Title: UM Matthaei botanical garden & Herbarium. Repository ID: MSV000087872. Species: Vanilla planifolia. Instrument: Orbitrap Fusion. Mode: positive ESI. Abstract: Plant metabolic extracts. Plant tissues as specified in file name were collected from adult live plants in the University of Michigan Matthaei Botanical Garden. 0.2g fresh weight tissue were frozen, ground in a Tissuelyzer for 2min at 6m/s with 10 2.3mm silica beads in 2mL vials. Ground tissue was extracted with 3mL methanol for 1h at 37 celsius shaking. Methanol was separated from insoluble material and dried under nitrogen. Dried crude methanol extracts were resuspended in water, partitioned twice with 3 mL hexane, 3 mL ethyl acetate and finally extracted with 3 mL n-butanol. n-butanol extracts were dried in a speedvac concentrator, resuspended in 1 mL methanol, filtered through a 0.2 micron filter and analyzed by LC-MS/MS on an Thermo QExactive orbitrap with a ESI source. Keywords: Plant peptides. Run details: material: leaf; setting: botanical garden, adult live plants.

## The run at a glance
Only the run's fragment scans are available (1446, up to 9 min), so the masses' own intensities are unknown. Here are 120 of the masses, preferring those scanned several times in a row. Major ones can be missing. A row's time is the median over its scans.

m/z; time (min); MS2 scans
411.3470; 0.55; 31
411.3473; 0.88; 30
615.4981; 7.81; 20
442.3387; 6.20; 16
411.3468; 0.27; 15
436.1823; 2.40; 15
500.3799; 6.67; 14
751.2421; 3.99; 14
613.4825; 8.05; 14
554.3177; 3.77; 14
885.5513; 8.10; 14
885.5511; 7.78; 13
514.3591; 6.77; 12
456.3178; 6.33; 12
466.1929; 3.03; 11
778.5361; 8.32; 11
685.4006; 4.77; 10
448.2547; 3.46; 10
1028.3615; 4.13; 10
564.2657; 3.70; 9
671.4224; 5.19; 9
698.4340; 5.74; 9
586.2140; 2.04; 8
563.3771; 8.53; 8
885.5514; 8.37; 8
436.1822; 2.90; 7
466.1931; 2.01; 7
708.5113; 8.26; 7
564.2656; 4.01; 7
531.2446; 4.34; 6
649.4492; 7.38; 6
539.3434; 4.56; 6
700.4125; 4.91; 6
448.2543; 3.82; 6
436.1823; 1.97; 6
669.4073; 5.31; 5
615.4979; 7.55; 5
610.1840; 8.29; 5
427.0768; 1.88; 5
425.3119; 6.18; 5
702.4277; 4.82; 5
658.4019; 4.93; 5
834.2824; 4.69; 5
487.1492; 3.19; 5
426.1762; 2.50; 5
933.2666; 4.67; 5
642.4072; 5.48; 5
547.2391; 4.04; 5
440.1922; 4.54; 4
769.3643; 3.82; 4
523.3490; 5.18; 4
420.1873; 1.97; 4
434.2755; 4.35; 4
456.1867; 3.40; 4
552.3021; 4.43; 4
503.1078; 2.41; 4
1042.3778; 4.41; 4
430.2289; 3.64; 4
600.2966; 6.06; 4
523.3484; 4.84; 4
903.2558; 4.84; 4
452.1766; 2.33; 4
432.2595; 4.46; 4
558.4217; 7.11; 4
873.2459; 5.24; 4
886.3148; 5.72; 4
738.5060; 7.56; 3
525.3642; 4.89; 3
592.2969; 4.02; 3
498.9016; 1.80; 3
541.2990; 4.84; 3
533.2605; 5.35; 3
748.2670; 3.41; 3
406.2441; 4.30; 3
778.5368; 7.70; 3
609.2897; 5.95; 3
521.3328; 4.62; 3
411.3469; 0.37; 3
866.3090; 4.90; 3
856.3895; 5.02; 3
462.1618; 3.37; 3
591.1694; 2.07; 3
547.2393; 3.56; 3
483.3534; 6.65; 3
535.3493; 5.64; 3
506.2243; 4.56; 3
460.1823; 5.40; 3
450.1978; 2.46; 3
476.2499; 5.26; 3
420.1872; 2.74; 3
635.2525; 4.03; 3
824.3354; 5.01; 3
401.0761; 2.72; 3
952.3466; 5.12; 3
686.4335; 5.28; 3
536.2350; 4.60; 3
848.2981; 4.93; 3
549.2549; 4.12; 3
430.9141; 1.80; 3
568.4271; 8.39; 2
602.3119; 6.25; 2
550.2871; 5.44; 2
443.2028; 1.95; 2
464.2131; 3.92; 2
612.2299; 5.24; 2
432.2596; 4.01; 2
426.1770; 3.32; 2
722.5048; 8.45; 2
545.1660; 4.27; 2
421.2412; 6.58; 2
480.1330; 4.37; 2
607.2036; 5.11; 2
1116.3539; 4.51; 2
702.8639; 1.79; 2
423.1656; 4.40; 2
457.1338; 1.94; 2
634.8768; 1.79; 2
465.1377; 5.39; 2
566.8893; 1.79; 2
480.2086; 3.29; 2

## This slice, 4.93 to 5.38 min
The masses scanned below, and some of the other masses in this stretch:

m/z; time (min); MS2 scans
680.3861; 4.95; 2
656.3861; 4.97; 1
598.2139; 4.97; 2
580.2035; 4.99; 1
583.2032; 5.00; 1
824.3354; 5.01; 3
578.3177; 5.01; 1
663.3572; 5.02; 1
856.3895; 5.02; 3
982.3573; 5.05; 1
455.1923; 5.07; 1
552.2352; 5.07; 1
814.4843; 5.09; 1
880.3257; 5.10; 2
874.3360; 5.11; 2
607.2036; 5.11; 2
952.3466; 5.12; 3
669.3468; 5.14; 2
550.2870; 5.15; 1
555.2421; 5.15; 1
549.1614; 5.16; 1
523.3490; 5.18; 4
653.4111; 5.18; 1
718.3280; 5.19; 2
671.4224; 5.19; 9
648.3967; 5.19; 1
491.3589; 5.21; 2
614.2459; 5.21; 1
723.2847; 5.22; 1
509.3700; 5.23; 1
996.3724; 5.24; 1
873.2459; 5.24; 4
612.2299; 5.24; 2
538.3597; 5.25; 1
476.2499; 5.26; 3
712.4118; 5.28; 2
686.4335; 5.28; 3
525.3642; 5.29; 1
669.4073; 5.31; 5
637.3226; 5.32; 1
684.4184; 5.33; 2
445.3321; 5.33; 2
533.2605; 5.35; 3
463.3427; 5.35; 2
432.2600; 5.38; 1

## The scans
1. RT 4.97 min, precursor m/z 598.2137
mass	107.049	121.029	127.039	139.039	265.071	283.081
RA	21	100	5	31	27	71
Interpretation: Assigned product ions: 283.081 C13H15O7+, 139.039 C7H7O3+, 121.029 C7H5O2+. C27H36NO14+; most likely C27H32O14 as [M+NH4]+. No structure assigned. Confidence 0.99. Likely class: Organooxygen compounds.

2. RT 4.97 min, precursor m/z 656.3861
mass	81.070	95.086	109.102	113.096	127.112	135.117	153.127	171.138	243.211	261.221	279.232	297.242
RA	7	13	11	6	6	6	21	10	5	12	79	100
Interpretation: Tentative composition C30H58NO14+. Confidence 0.71.

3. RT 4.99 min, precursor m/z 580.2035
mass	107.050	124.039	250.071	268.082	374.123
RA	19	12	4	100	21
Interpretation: Tentative composition C27H34NO13+. This ion alone may not settle the call. Confidence 0.83.

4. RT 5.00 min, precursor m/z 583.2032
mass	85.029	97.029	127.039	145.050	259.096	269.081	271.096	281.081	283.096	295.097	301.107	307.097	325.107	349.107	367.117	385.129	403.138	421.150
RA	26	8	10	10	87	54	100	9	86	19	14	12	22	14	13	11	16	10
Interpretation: C27H35O14+; most likely C27H34O14 as [M+H]+. No structure assigned. Confidence 0.98. Likely class: Stilbenes.

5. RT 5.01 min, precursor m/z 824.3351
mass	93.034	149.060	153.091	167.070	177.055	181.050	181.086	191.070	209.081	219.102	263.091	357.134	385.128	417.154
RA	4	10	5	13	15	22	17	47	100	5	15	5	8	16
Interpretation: Assigned product ions: 209.081 C11H13O4+, 191.070 C11H11O3+, 181.050 C9H9O4+. C39H54NO18+; most likely C39H50O18 as [M+NH4]+. No structure assigned. Confidence 0.98.
Structure candidates for C39H50O18 [M+NH4]+, most likely first:
  0.09 COc1cc(C2OCC3C(c4cc(OC)c(OC(CO)C(O)c5cc(OC)c(OC6OC(CO)C(O)C(O)C6O)c(OC)c5)c(OC)c4)OCC23)cc(OC)c1O
  0.07 COc1cc(C(O)C(CO)Oc2c(OC)cc(C3OCC4C(c5cc(OC)c(OC6OC(CO)C(O)C(O)C6O)c(OC)c5)OCC34)cc2OC)cc(OC)c1O
  0.84 not listed

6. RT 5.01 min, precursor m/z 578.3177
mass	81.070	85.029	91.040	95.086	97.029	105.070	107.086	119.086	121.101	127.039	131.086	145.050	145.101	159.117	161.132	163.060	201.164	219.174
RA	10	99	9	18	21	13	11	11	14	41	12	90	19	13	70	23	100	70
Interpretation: C27H48NO12+; most likely C27H44O12 as [M+NH4]+. No structure assigned. Confidence 0.98.

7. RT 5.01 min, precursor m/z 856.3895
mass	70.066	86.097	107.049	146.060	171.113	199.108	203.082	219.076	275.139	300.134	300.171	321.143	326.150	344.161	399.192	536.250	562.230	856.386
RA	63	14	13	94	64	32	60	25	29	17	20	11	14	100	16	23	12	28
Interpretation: Fragments with one fitting formula: 107.049 C7H7O+, 86.097 C5H12N+, 70.066 C4H8N+. Commonly read as 70.066 (proline immonium), though other structures fit. No confident formula. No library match.

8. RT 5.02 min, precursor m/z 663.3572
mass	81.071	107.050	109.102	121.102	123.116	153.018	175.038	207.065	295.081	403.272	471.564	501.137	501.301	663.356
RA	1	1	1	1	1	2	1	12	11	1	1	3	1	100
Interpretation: Fragments with one fitting formula: 123.116 C9H15+, 121.102 C9H13+, 109.102 C8H13+, 107.050 C7H7O+, 81.071 C6H9+. No confident formula. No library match.

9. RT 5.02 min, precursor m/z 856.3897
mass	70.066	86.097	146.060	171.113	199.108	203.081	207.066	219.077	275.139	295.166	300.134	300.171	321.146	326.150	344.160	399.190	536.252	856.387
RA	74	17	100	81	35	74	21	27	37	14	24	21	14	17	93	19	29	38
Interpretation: Fragments with one fitting formula: 86.097 C5H12N+, 70.066 C4H8N+. Commonly read as 86.097 (leucine or isoleucine immonium), 70.066 (proline immonium), though other structures fit. No confident formula. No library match.

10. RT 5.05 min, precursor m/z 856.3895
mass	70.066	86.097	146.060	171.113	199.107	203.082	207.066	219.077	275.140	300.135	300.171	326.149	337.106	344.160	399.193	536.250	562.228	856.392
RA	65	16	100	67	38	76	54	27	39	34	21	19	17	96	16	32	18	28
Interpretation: Fragments with one fitting formula: 86.097 C5H12N+, 70.066 C4H8N+. Commonly read as 86.097 (leucine or isoleucine immonium), 70.066 (proline immonium), though other structures fit. No confident formula. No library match.

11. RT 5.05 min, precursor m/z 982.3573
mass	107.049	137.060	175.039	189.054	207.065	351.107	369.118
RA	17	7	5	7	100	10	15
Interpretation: Tentative composition C45H60NO23+. Confidence 0.63.

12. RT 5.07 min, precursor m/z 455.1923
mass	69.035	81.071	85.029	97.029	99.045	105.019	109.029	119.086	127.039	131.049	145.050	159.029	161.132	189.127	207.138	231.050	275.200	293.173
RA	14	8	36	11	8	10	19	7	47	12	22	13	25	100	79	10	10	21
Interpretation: Composition C22H31O10+; not identified further. Confidence 0.99.

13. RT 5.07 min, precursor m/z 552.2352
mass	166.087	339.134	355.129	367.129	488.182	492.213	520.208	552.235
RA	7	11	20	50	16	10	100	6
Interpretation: Peaks explained: 520.208 C28H30N3O7+, 367.129 C20H19N2O5+, 355.129 C19H19N2O5+. C29H34N3O8+; most likely C29H33N3O8 as [M+H]+. No structure assigned. Confidence 0.91. Likely class: Tetrapyrroles and derivatives.

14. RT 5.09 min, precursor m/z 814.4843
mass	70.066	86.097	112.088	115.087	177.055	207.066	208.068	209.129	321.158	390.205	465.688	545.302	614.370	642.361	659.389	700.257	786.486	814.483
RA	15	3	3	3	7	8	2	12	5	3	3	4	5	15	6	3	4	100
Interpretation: Fragments with one fitting formula: 115.087 C5H11N2O+, 70.066 C4H8N+. Commonly read as 70.066 (proline immonium), though other structures fit. No confident formula. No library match.

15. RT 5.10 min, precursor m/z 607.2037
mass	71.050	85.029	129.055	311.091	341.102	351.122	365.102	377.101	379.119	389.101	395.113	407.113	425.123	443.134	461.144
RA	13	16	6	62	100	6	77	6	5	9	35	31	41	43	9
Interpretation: Assigned ions: 365.102 C21H17O6+, 341.102 C19H17O6+, 311.091 C18H15O5+. Neutral formula C29H34O14 ([M+H]+); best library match embinin, SMILES COc1ccc(-c2cc(=O)c3c(O)c(C4OC(CO)C(O)C(O)C4OC4OC(C)C(O)C(O)C4O)c(OC)cc3o2)cc1. Stereochemistry is not determined. Class: Flavonoids.

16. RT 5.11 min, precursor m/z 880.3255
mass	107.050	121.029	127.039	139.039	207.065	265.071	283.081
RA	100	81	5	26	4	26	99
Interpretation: Fragments with one fitting formula: 127.039 C6H7O3+, 107.050 C7H7O+. No confident formula. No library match.

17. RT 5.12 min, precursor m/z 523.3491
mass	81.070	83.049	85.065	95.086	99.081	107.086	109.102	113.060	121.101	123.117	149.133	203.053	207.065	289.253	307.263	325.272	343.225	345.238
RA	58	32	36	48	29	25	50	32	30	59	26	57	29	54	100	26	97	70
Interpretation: Fragments with one fitting formula: 123.117 C9H15+, 109.102 C8H13+, 95.086 C7H11+, 85.065 C5H9O+, 81.070 C6H9+. Ranked ion formulas (unconfirmed): C27H47N4O6+ 0.22. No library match.

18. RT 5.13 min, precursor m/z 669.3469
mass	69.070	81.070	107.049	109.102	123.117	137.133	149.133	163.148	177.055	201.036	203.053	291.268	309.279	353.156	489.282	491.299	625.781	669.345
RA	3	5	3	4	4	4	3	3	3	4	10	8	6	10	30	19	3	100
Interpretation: Assigned ions: 489.282 C26H42NaO7+, 353.156 C16H26NaO7+, 291.268 C20H35O+, 203.053 C6H12NaO6+. Tentative composition C32H54NaO13+. Confidence 0.58.

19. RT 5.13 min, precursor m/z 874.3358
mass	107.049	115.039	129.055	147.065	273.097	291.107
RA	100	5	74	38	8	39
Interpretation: Fragments with one fitting formula: 129.055 C6H9O3+, 115.039 C5H7O3+, 107.049 C7H7O+. No confident formula. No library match.

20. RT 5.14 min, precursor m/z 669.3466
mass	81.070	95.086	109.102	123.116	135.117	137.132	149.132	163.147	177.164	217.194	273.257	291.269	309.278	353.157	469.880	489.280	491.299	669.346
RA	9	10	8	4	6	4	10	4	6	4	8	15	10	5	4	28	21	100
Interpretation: Tentative composition C32H54NaO13+. This scan alone may not settle the call. Confidence 0.71.

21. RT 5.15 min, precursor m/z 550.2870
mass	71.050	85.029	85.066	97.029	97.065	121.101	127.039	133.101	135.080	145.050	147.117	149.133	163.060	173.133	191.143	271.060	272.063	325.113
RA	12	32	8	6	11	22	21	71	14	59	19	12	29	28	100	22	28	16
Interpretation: Assigned ions: 191.143 C13H19O+, 145.050 C6H9O4+, 133.101 C10H13+. C25H44NO12+; most likely C25H40O12 as [M+NH4]+. No structure assigned. Confidence 0.95.

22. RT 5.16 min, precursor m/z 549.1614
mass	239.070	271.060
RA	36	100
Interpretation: Assigned product ions: 271.060 C15H11O5+, 239.070 C15H11O3+. Tentative composition C26H29O13+. Confidence 0.73.
Structure candidates for C26H28O13 [M+H]+, most likely first:
  0.26 CC1OC(Oc2cc(O)c3c(=O)cc(-c4ccc(O)cc4)oc3c2)C(O)C(O)C1OC1OCC(O)C(O)C1O
  0.13 O=c1cc(-c2ccc(O)cc2)oc2cc(OC3OC(CO)C(C4OCC(O)(CO)C4O)C(O)C3O)cc(O)c12
  0.05 CC1OC(Oc2ccc3c(=O)c(OC4OCC(O)(CO)C4O)c(-c4ccc(O)cc4)oc3c2)C(O)C(O)C1O
  0.56 not listed

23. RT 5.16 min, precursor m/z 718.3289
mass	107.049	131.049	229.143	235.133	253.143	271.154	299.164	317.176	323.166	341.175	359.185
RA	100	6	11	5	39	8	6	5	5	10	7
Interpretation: C33H52NO16+; most likely C33H48O16 as [M+NH4]+. No structure assigned. This scan alone may not settle the call. Confidence 0.75.

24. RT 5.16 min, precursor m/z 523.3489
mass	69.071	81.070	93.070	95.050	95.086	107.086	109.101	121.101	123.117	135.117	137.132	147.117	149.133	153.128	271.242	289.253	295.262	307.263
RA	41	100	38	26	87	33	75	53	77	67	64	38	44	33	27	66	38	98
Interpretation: Fragments with one fitting formula: 135.117 C10H15+, 123.117 C9H15+, 109.101 C8H13+, 95.086 C7H11+, 81.070 C6H9+. Ranked ion formulas (unconfirmed): C27H47N4O6+ 0.19. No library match.

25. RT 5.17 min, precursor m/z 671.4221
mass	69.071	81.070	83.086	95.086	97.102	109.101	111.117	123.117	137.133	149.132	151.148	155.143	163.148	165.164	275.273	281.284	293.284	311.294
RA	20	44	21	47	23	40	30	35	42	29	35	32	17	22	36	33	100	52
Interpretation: Peaks explained: 311.294 C20H39O2+, 293.284 C20H37O+, 95.086 C7H11+. Composition C32H63O14+; not identified further. Confidence 0.96.

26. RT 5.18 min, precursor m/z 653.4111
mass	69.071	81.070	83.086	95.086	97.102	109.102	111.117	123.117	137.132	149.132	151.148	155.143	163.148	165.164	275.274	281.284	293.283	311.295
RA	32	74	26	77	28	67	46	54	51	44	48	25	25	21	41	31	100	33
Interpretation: Assigned product ions: 293.283 C20H37O+, 109.102 C8H13+, 95.086 C7H11+, 81.070 C6H9+. Composition C32H61O13+; not identified further. Confidence 0.94.

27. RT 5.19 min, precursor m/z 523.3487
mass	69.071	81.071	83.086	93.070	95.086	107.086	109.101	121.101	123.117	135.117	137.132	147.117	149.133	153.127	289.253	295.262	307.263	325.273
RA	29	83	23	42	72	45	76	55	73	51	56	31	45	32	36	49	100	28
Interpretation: Fragments with one fitting formula: 137.132 C10H17+, 123.117 C9H15+, 109.101 C8H13+, 95.086 C7H11+, 81.071 C6H9+. Ranked ion formulas (unconfirmed): C27H47N4O6+ 0.18. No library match.

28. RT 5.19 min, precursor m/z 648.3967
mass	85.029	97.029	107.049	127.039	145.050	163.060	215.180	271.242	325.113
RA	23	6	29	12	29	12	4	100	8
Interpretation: C32H58NO12+; most likely C32H54O12 as [M+NH4]+. No structure assigned. Confidence 0.99.

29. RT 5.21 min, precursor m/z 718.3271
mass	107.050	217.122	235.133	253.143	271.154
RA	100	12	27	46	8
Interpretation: Tentative composition C33H52NO16+. This scan alone may not settle the call. Confidence 0.68.

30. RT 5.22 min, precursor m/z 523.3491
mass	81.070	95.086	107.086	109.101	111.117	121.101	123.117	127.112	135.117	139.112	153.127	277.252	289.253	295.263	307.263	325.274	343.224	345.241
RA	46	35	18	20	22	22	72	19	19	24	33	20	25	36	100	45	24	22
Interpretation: Fragments with one fitting formula: 123.117 C9H15+, 121.101 C9H13+, 111.117 C8H15+, 95.086 C7H11+, 81.070 C6H9+. Ranked ion formulas (unconfirmed): C27H47N4O6+ 0.18. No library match.

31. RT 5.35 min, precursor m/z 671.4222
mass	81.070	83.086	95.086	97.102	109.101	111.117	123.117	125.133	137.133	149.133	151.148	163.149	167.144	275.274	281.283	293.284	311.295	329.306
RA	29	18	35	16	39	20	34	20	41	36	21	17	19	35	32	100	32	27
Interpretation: Assigned ions: 293.284 C20H37O+, 137.133 C10H17+. Composition C32H63O14+; not identified further. Confidence 0.96.

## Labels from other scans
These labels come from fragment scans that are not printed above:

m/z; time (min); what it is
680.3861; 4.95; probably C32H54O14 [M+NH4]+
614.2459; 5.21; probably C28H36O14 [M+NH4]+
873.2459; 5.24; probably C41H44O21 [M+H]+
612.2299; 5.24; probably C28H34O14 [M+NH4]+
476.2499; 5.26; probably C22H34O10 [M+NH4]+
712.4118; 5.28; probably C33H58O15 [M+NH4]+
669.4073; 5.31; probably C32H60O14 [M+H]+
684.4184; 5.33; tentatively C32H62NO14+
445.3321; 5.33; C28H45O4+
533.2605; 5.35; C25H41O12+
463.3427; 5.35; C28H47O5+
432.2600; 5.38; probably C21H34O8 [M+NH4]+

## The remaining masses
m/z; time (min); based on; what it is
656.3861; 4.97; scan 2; tentatively C30H58NO14+
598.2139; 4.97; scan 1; probably C27H32O14 [M+NH4]+
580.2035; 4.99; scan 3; tentatively C27H34NO13+
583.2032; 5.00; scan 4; probably C27H34O14 [M+H]+
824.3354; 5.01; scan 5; probably C39H50O18 [M+NH4]+
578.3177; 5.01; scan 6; probably C27H44O12 [M+NH4]+
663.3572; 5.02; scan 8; not assigned
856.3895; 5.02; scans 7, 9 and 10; not assigned
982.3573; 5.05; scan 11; tentatively C45H60NO23+
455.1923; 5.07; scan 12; C22H31O10+
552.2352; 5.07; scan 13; probably C29H33N3O8 [M+H]+
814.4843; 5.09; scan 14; not assigned
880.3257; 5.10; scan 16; not assigned
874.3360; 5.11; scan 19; not assigned
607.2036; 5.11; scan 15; putatively embinin or an isomer, C29H34O14 [M+H]+
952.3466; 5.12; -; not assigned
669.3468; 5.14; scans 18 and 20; tentatively C32H54NaO13+
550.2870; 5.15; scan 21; probably C25H40O12 [M+NH4]+
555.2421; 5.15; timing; probably [M+Na]+ of the molecule that gives 550.2870 (C25H40O12)
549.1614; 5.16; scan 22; tentatively C26H29O13+
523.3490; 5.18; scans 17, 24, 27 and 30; not assigned
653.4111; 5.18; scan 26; C32H61O13+
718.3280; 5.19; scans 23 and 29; probably C33H48O16 [M+NH4]+
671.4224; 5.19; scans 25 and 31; C32H63O14+
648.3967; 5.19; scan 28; probably C32H54O12 [M+NH4]+
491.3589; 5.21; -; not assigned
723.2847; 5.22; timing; probably [M+Na]+ of the molecule that gives 718.3280 (C33H48O16)
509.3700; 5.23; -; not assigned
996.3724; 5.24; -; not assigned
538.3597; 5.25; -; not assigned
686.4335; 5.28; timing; probably [M+NH4]+ of the molecule that gives 669.4073 (C32H60O14)
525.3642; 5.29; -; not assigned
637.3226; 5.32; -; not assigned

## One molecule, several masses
- At 5.15 min, 2 masses probably come from one molecule, C25H40O12: 550.2870 [M+NH4]+ and 555.2421 [M+Na]+.
- At 5.19 min, 2 masses probably come from one molecule, C33H48O16: 718.3280 [M+NH4]+ and 723.2847 [M+Na]+.
- At 5.31 min, 2 masses probably come from one molecule, C32H60O14: 669.4073 [M+H]+ and 686.4335 [M+NH4]+.